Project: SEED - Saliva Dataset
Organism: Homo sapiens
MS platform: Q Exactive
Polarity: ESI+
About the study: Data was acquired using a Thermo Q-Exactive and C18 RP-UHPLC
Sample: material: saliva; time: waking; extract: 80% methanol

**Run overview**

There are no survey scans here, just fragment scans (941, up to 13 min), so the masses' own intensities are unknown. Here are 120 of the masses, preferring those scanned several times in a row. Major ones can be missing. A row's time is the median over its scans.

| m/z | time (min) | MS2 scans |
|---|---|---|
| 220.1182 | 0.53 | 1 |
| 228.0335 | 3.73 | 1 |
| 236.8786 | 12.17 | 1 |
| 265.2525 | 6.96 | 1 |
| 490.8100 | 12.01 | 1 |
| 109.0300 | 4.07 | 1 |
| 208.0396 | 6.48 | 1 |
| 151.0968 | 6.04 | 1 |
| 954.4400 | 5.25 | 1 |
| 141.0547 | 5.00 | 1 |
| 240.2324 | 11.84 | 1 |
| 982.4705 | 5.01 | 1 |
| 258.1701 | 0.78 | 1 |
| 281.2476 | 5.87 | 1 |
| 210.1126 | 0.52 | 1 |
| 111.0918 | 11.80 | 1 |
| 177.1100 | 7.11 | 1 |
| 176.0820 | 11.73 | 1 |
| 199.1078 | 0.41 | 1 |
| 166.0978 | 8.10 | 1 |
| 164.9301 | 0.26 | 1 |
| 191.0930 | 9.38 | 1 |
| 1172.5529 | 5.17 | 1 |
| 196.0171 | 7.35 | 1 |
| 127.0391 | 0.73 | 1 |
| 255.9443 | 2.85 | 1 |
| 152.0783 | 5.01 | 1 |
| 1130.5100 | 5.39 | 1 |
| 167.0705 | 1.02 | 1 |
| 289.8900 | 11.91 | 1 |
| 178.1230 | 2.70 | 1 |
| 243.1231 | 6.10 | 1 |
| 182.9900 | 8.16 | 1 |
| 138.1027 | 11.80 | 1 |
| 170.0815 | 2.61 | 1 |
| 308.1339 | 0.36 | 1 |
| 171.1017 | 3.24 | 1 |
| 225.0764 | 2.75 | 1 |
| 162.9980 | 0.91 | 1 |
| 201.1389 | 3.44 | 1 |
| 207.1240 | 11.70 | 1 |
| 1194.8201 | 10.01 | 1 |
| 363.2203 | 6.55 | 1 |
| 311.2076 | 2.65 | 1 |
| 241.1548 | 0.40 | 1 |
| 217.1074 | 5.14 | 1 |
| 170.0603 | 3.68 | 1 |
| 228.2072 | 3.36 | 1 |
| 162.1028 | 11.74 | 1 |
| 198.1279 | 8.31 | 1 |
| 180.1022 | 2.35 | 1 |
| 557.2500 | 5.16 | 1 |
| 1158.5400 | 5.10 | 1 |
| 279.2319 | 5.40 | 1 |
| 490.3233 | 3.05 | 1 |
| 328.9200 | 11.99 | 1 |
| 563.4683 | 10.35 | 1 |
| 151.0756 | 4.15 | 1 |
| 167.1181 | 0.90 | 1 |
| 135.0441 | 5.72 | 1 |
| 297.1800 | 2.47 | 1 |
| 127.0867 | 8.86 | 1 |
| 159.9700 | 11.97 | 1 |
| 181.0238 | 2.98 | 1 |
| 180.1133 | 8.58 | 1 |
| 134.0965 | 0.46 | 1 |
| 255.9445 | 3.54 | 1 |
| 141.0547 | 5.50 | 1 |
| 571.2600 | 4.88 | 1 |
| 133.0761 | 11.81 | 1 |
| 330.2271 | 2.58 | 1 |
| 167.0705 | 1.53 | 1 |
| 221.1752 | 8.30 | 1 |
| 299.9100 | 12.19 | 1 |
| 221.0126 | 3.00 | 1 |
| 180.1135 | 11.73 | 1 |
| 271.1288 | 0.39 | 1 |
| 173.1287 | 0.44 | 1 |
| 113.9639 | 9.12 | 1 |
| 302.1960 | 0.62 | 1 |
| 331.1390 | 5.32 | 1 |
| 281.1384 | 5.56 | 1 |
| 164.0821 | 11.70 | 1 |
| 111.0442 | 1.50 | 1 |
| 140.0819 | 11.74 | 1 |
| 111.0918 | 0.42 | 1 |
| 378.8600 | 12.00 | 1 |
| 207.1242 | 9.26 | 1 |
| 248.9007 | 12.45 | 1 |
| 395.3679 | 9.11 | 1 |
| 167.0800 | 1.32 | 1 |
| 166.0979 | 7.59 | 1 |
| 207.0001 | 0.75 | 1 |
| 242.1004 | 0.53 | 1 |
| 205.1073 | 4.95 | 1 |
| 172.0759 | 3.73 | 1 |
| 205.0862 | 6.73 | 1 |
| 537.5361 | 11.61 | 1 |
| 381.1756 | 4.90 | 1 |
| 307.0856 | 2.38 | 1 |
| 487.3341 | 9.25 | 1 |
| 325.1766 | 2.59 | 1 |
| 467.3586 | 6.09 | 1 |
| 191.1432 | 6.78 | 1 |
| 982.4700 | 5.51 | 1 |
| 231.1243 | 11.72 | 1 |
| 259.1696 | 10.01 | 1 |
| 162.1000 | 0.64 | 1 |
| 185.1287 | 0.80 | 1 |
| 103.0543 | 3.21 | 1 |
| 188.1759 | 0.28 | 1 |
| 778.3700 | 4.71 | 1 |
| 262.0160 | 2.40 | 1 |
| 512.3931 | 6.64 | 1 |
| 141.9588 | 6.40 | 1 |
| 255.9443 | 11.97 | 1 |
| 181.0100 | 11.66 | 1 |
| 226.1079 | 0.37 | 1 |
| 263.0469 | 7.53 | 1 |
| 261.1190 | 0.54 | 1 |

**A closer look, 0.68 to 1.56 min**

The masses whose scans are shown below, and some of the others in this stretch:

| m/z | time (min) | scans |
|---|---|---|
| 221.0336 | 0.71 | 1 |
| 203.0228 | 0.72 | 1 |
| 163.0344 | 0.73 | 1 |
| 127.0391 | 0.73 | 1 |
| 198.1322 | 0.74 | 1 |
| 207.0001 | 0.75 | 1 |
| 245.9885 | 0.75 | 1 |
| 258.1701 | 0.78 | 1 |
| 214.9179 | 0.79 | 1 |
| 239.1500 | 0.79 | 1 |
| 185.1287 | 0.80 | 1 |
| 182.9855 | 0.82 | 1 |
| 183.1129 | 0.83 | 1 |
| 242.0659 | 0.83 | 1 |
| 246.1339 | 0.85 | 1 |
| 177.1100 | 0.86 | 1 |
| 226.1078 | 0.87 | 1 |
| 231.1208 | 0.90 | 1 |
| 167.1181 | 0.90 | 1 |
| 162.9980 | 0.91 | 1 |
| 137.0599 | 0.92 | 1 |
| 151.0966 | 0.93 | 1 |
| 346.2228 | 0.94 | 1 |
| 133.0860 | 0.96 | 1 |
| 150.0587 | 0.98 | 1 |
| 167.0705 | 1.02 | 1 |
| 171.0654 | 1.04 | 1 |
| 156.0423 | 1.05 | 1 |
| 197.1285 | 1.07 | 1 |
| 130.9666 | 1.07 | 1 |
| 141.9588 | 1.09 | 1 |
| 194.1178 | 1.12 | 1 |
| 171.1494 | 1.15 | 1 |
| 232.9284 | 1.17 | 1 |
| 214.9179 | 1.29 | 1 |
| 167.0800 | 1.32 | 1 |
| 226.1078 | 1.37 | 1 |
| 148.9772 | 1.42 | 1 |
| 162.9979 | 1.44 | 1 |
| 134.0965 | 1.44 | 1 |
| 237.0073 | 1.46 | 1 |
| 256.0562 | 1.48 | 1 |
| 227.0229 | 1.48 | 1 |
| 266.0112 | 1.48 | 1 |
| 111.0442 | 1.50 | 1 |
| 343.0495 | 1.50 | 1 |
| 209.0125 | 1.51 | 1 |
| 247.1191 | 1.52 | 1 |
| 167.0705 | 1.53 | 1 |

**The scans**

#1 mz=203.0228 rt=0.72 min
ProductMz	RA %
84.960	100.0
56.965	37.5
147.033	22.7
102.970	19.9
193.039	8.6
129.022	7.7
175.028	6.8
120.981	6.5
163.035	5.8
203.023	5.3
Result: Likely calcium adduct ion: CaC6H11O5+. Estimated probability 0.87.

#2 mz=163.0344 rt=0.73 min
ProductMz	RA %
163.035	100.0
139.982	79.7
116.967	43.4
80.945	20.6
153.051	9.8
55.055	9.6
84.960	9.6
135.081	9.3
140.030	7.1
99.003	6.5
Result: Reads as inorganic or metal-containing ion. Estimated probability 0.80.

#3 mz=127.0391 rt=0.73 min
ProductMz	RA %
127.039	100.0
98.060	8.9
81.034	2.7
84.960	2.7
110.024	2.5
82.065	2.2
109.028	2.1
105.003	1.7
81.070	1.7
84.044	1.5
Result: The ion is C6H7O3+.

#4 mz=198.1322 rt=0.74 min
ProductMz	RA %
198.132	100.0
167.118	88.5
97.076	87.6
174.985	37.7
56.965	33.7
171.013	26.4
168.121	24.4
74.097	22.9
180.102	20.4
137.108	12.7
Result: Tentative composition C10H17N2O2+. The selected precursor is its M+1 isotope peak. Estimated probability 0.72.

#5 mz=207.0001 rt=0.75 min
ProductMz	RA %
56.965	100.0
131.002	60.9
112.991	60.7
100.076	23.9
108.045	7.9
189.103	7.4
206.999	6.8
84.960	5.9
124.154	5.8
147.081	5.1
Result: No annotation.

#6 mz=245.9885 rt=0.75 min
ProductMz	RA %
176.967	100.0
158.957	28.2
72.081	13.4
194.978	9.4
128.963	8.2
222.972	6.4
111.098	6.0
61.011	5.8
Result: Reads as inorganic or metal-containing ion. Estimated probability 0.80.

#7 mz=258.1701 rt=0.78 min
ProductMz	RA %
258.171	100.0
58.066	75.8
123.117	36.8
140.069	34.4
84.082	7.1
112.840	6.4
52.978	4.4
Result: C13H24NO4+; most likely C13H23NO4 as [M+H]+. No structure assigned. Estimated probability 0.88.
Fragment ions: m/z 58.066 C3H8N+; m/z 84.082 C5H10N+; m/z 123.117 C9H15+; m/z 258.171 precursor
Structure candidates for C13H23NO4 [M+H]+, most likely first: 36% 4-oxo-4-(2,2,6,6-tetramethylpiperidin-4-yl)oxybutanoic acid, CC1(C)CC(OC(=O)CCC(=O)O)CC(C)(C)N1; 8% COC(=O)CC(=O)OC1CC(C)(C)NC(C)(C)C1; 56% not listed

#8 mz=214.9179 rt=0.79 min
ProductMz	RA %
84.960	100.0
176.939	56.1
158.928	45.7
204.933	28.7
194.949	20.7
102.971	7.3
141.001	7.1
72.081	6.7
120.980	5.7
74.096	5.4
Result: Reads as inorganic or metal-containing ion. Estimated probability 0.80.

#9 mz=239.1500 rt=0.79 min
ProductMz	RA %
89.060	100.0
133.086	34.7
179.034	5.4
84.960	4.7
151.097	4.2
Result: Tentatively pentaethylene glycol, OCCOCCOCCOCCOCCO (C10H22O6, [M+H]+). Estimated probability 0.61. Likely class: Organooxygen compounds.
Fragment ions: m/z 89.060 C4H9O2+; m/z 133.086 C6H13O3+; m/z 151.097 C6H15O4+
Structure candidates for C10H22O6 [M+H]+, most likely first: 61% pentaethylene glycol, OCCOCCOCCOCCOCCO; 39% not listed

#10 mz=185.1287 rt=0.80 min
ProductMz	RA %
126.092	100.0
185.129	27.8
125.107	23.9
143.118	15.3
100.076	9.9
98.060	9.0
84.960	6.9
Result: C9H17N2O2+; most likely C9H16N2O2 as [M+H]+. No structure assigned. Estimated probability 0.86.
Fragment ions: m/z 98.060 C5H8NO+; m/z 100.076 C5H10NO+; m/z 125.107 C7H13N2+; m/z 126.092 C7H12NO+; m/z 143.118 C7H15N2O+; m/z 185.129 precursor
Structure candidates for C9H16N2O2 [M+H]+, most likely first: 44% N-[3-(2-oxopyrrolidin-1-yl)propyl]acetamide, CC(=O)NCCCN1CCCC1=O; 56% not listed

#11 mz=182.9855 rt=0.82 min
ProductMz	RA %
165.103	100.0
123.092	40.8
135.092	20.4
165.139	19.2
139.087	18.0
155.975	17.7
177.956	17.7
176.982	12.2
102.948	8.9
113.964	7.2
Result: Reads as inorganic or metal-containing ion. This scan alone may not settle the call. Estimated probability 0.78.

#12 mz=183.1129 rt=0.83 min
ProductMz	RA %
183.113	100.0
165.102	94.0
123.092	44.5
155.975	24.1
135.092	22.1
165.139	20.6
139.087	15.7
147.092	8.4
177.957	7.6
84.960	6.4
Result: C9H15N2O2+; most likely C9H14N2O2 as [M+H]+. No structure assigned. Estimated probability 0.81.
Fragment ions: m/z 123.092 C7H11N2+; m/z 135.092 C8H11N2+; m/z 139.087 C7H11N2O+; m/z 147.092 C9H11N2+; m/z 165.102 C9H13N2O+; m/z 183.113 precursor

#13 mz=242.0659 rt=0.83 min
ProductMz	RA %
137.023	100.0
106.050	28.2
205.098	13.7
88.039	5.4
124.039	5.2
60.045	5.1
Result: Tentatively N-(2,3-Dihydroxybenzoyl)-serine, O=C(NC(CO)C(=O)O)c1cccc(O)c1O (C10H11NO6, [M+H]+). Estimated probability 0.52.
Fragment ions: m/z 60.045 C2H6NO+; m/z 88.039 C3H6NO2+; m/z 106.050 C3H8NO3+; m/z 124.039 C6H6NO2+; m/z 137.023 C7H5O3+
Structure candidates for C10H11NO6 [M+H]+, most likely first: 52% N-(2,3-Dihydroxybenzoyl)-serine, O=C(NC(CO)C(=O)O)c1cccc(O)c1O; 14% 2-[(2,4-dihydroxybenzoyl)amino]-3-hydroxypropanoic acid, O=C(NC(CO)C(=O)O)c1ccc(O)cc1O; 7% 2-[(2,6-dihydroxybenzoyl)amino]-3-hydroxypropanoic acid, O=C(NC(CO)C(=O)O)c1c(O)cccc1O; 27% not listed

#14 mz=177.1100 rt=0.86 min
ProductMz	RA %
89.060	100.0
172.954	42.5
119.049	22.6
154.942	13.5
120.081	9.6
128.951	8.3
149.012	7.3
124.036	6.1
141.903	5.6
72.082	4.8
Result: The ion at 89.060 would be the monomer if this is a proton-bound dimer.

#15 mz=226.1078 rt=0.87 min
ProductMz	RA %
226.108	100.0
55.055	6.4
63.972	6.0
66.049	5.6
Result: Tentative composition C11H16NO4+.

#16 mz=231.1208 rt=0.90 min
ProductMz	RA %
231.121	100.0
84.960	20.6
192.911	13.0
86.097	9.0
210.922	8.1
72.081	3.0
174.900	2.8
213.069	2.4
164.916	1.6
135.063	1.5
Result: Reads as inorganic or metal-containing ion. This scan alone may not settle the call. Estimated probability 0.78.

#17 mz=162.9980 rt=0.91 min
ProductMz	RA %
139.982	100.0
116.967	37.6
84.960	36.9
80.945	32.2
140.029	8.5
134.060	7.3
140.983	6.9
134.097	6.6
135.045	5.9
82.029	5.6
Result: Reads as inorganic or metal-containing ion. Estimated probability 0.80.

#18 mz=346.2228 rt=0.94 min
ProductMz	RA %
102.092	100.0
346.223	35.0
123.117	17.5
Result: C17H32NO6+; most likely C17H31NO6 as [M+H]+. No structure assigned. Estimated probability 0.76.
Fragment ions: m/z 102.092 C5H12NO+; m/z 123.117 C9H15+; m/z 346.223 precursor

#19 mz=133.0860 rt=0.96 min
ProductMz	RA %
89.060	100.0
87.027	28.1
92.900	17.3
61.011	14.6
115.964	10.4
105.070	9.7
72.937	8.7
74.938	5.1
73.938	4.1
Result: C6H13O3+; most likely C6H12O3 as [M+H]+. No structure assigned. Estimated probability 0.89.
Fragment ions: m/z 89.060 C4H9O2+
Structure candidates for C6H12O3 [M+H]+, most likely first: 42% Paraldehyde, CC1OC(C)OC(C)O1; 19% 9-Crown-3, C1COCCOCCO1; 39% not listed

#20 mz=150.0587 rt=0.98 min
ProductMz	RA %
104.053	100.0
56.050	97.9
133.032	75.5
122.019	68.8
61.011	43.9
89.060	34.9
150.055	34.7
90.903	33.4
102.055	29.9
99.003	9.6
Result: [M+H]+ of C5H11NO2S, probably Methionine, CSCCC(N)C(=O)O. Estimated probability 0.89. Likely class: Carboxylic acids and derivatives.
Fragment ions: m/z 56.050 C3H6N+; m/z 61.011 C2H5S+; m/z 89.060 C4H9O2+; m/z 102.055 C4H8NO2+; m/z 104.053 C4H10NS+; m/z 133.032 C5H9O2S+
Structure candidates for C5H11NO2S [M+H]+, most likely first: 89% Methionine, CSCCC(N)C(=O)O; 11% not listed

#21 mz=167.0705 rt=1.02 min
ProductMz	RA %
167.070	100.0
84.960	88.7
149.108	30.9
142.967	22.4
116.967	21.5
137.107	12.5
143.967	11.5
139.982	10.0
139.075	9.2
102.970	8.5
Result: C9H11O3+; most likely C9H10O3 as [M+H]+. No structure assigned.

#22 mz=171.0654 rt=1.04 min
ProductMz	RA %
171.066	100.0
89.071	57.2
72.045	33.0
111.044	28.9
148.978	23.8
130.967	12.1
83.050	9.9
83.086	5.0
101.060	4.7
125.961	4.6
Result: C8H11O4+; most likely C8H10O4 as [M+H]+. No structure assigned.

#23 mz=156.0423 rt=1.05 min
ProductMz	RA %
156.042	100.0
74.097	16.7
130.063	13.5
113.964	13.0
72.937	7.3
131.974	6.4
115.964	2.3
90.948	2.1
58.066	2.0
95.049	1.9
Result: Precursor loses H3PO4 to 58.066. Small ions: 95.049 C6H7O+, 58.066 C3H8N+.

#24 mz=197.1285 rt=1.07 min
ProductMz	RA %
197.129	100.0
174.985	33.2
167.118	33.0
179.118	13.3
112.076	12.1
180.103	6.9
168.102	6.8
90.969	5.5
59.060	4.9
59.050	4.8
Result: The ion is C10H17N2O2+. Estimated probability 0.99.
Fragment ions: m/z 59.060 C2H7N2+; m/z 112.076 C6H10NO+; m/z 167.118 C9H15N2O+; m/z 168.102 C9H14NO2+; m/z 179.118 C10H15N2O+; m/z 197.129 precursor

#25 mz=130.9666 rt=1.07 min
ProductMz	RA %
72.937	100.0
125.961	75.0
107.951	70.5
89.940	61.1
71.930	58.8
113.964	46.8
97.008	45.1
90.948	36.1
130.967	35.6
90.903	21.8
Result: Likely iron adduct ion: FeC2H5NO2+. Estimated probability 0.97.

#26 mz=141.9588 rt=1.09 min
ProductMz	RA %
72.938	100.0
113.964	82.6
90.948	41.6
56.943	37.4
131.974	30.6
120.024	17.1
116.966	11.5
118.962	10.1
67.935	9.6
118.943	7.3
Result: Reads as inorganic or metal-containing ion. Estimated probability 0.80.

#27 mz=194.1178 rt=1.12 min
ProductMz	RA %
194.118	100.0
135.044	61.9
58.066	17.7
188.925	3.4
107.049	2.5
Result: Tentatively (4-carboxyphenyl)methyl-trimethylazanium, C[N+](C)(C)Cc1ccc(C(=O)O)cc1 (C11H16NO2, [M]+). Estimated probability 0.57.
Fragment ions: m/z 58.066 C3H8N+; m/z 107.049 C7H7O+; m/z 135.044 C8H7O2+; m/z 194.118 precursor
Structure candidates for C11H16NO2 [M]+, most likely first: 57% (4-carboxyphenyl)methyl-trimethylazanium, C[N+](C)(C)Cc1ccc(C(=O)O)cc1; 6% (3-carboxyphenyl)methyl-trimethylazanium, C[N+](C)(C)Cc1cccc(C(=O)O)c1; 37% not listed

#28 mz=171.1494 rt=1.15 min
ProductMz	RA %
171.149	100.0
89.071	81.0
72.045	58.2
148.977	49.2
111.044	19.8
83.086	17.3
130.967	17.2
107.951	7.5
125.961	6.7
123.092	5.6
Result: Tentatively 3-Cyclohexyl-1,1-dimethylurea, CN(C)C(=O)NC1CCCCC1 (C9H18N2O, [M+H]+). Estimated probability 0.58.
Fragment ions: m/z 72.045 C3H6NO+; m/z 83.086 C6H11+; m/z 89.071 C3H9N2O+; m/z 123.092 C7H11N2+; m/z 171.149 precursor
Structure candidates for C9H18N2O [M+H]+, most likely first: 58% 3-Cyclohexyl-1,1-dimethylurea, CN(C)C(=O)NC1CCCCC1; 42% not listed

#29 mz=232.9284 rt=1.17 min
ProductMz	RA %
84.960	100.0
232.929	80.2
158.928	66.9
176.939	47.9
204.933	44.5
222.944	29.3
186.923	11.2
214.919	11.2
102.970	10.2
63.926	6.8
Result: Reads as inorganic or metal-containing ion. Estimated probability 0.80.

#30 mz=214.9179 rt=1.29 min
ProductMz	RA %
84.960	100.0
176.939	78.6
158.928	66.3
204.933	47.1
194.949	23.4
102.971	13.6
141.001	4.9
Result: Reads as inorganic or metal-containing ion. Estimated probability 0.80.

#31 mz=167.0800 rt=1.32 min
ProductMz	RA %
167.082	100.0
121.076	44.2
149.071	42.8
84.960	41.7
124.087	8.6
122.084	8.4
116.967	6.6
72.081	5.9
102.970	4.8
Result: Small ions: 121.076 C7H9N2+, 72.081 C4H10N+.

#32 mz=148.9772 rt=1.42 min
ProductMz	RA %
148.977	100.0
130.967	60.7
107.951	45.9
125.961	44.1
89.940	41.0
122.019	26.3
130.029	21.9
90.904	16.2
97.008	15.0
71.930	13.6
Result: Reads as inorganic or metal-containing ion. Estimated probability 0.80.

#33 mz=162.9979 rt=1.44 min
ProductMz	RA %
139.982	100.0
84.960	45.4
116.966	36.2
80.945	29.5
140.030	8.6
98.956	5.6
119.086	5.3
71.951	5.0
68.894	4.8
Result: Reads as inorganic or metal-containing ion. Estimated probability 0.80.

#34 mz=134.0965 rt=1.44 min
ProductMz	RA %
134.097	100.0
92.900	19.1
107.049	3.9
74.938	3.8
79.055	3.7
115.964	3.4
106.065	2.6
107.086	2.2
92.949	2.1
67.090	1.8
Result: The ion is C9H12N+.

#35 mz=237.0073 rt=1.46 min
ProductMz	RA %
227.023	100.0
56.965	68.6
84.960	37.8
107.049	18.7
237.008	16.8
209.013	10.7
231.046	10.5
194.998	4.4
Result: Likely calcium adduct ion: CaC9H9O5+. Estimated probability 0.61.

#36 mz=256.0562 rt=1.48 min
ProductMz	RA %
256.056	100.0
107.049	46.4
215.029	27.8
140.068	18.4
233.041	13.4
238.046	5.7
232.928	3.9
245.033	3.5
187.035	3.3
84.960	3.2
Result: Precursor loses H2O to 238.046.

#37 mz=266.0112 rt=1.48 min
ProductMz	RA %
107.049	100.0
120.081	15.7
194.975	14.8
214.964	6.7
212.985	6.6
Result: Small ions: 107.049 C7H7O+.

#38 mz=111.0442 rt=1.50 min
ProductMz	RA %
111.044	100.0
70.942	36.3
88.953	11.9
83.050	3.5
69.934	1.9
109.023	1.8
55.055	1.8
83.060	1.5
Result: C6H7O2+; most likely C6H6O2 as [M+H]+. No structure assigned.

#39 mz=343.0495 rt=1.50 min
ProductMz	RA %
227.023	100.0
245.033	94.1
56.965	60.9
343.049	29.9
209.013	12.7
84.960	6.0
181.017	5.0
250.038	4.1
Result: Likely calcium adduct ion: CaC16H15O6+. Estimated probability 0.61.

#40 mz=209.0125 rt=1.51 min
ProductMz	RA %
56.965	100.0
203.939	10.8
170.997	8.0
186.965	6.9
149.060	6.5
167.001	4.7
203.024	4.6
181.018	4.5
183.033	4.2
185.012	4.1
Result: Likely calcium adduct ion: CaC8H9O4+. Estimated probability 0.68.

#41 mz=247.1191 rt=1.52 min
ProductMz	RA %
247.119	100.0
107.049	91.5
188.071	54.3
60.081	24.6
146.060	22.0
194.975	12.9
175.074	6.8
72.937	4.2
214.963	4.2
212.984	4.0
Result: Tentative composition C12H15N4O2+. Estimated probability 0.83.
Fragment ions: m/z 60.081 C3H10N+; m/z 107.049 C7H7O+; m/z 146.060 C9H8NO+; m/z 188.071 C11H10NO2+; m/z 247.119 precursor

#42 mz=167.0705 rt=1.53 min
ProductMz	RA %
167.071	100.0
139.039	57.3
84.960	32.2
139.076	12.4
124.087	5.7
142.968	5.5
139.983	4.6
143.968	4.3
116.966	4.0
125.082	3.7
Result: Tentative composition C9H11O3+. Estimated probability 0.90.
Fragment ions: m/z 139.039 C7H7O3+; m/z 139.076 C8H11O2+; m/z 167.071 precursor

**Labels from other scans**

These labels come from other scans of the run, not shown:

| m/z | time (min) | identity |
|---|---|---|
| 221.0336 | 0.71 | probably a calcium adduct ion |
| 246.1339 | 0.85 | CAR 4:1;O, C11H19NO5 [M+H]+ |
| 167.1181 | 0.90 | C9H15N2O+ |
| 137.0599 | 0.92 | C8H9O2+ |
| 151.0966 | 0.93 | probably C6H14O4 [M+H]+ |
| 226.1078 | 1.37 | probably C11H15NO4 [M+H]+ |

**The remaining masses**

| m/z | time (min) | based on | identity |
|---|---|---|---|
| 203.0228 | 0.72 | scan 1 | probably a calcium adduct ion |
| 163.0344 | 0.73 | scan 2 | probably an inorganic or metal-containing ion |
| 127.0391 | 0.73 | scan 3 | probably C6H7O3+ |
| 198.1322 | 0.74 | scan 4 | perhaps an isotope peak of C10H17N2O2+ |
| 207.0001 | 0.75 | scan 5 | unlabelled |
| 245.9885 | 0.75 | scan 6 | probably an inorganic or metal-containing ion |
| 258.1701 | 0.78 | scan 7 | probably C13H23NO4 [M+H]+ |
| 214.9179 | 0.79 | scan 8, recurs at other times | probably an inorganic or metal-containing ion (perhaps background, or a peak's tail) |
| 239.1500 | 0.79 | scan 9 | tentatively pentaethylene glycol, C10H22O6 [M+H]+, usually a lab contaminant |
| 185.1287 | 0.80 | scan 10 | probably C9H16N2O2 [M+H]+ |
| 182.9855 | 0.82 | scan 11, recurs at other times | probably an inorganic or metal-containing ion (perhaps background, or a peak's tail) |
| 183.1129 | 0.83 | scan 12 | probably C9H14N2O2 [M+H]+ |
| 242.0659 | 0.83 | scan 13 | tentatively N-(2,3-Dihydroxybenzoyl)-serine, C10H11NO6 [M+H]+ |
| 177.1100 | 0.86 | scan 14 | unlabelled |
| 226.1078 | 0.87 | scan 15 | tentatively C11H16NO4+ |
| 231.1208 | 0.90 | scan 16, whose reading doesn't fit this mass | unlabelled |
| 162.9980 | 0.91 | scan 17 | probably an inorganic or metal-containing ion |
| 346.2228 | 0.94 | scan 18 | probably C17H31NO6 [M+H]+ |
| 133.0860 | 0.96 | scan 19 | probably C6H12O3 [M+H]+ |
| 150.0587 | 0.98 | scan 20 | likely Methionine, C5H11NO2S [M+H]+ |
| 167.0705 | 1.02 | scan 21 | probably C9H10O3 [M+H]+ |
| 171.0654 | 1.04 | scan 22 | probably C8H10O4 [M+H]+ |
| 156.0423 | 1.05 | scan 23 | unlabelled |
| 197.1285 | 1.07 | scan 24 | C10H17N2O2+ |
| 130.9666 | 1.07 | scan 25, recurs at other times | probably an iron adduct ion (perhaps background, or a peak's tail) |
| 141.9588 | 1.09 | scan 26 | probably an inorganic or metal-containing ion |
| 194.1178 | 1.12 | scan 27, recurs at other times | tentatively (4-carboxyphenyl)methyl-trimethylazanium, C11H16NO2 [M]+, usually a lab contaminant (perhaps background, or a peak's tail) |
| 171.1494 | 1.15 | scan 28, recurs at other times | tentatively 3-Cyclohexyl-1,1-dimethylurea, C9H18N2O [M+H]+ (perhaps background, or a peak's tail) |
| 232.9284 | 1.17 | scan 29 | probably an inorganic or metal-containing ion |
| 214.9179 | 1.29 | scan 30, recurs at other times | probably an inorganic or metal-containing ion (perhaps background, or a peak's tail) |
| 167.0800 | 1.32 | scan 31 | unlabelled |
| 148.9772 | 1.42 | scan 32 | probably an inorganic or metal-containing ion |
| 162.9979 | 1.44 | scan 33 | probably an inorganic or metal-containing ion |
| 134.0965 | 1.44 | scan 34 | probably C9H12N+ |
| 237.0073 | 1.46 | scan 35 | probably a calcium adduct ion |
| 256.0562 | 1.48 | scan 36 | unlabelled |
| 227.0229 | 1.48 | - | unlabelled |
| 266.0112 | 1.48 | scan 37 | unlabelled |
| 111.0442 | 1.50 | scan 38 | probably C6H6O2 [M+H]+ |
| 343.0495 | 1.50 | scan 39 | probably a calcium adduct ion |
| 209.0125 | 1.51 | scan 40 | probably a calcium adduct ion |
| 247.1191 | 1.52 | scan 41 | tentatively C12H15N4O2+ |
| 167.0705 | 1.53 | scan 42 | tentatively C9H11O3+ |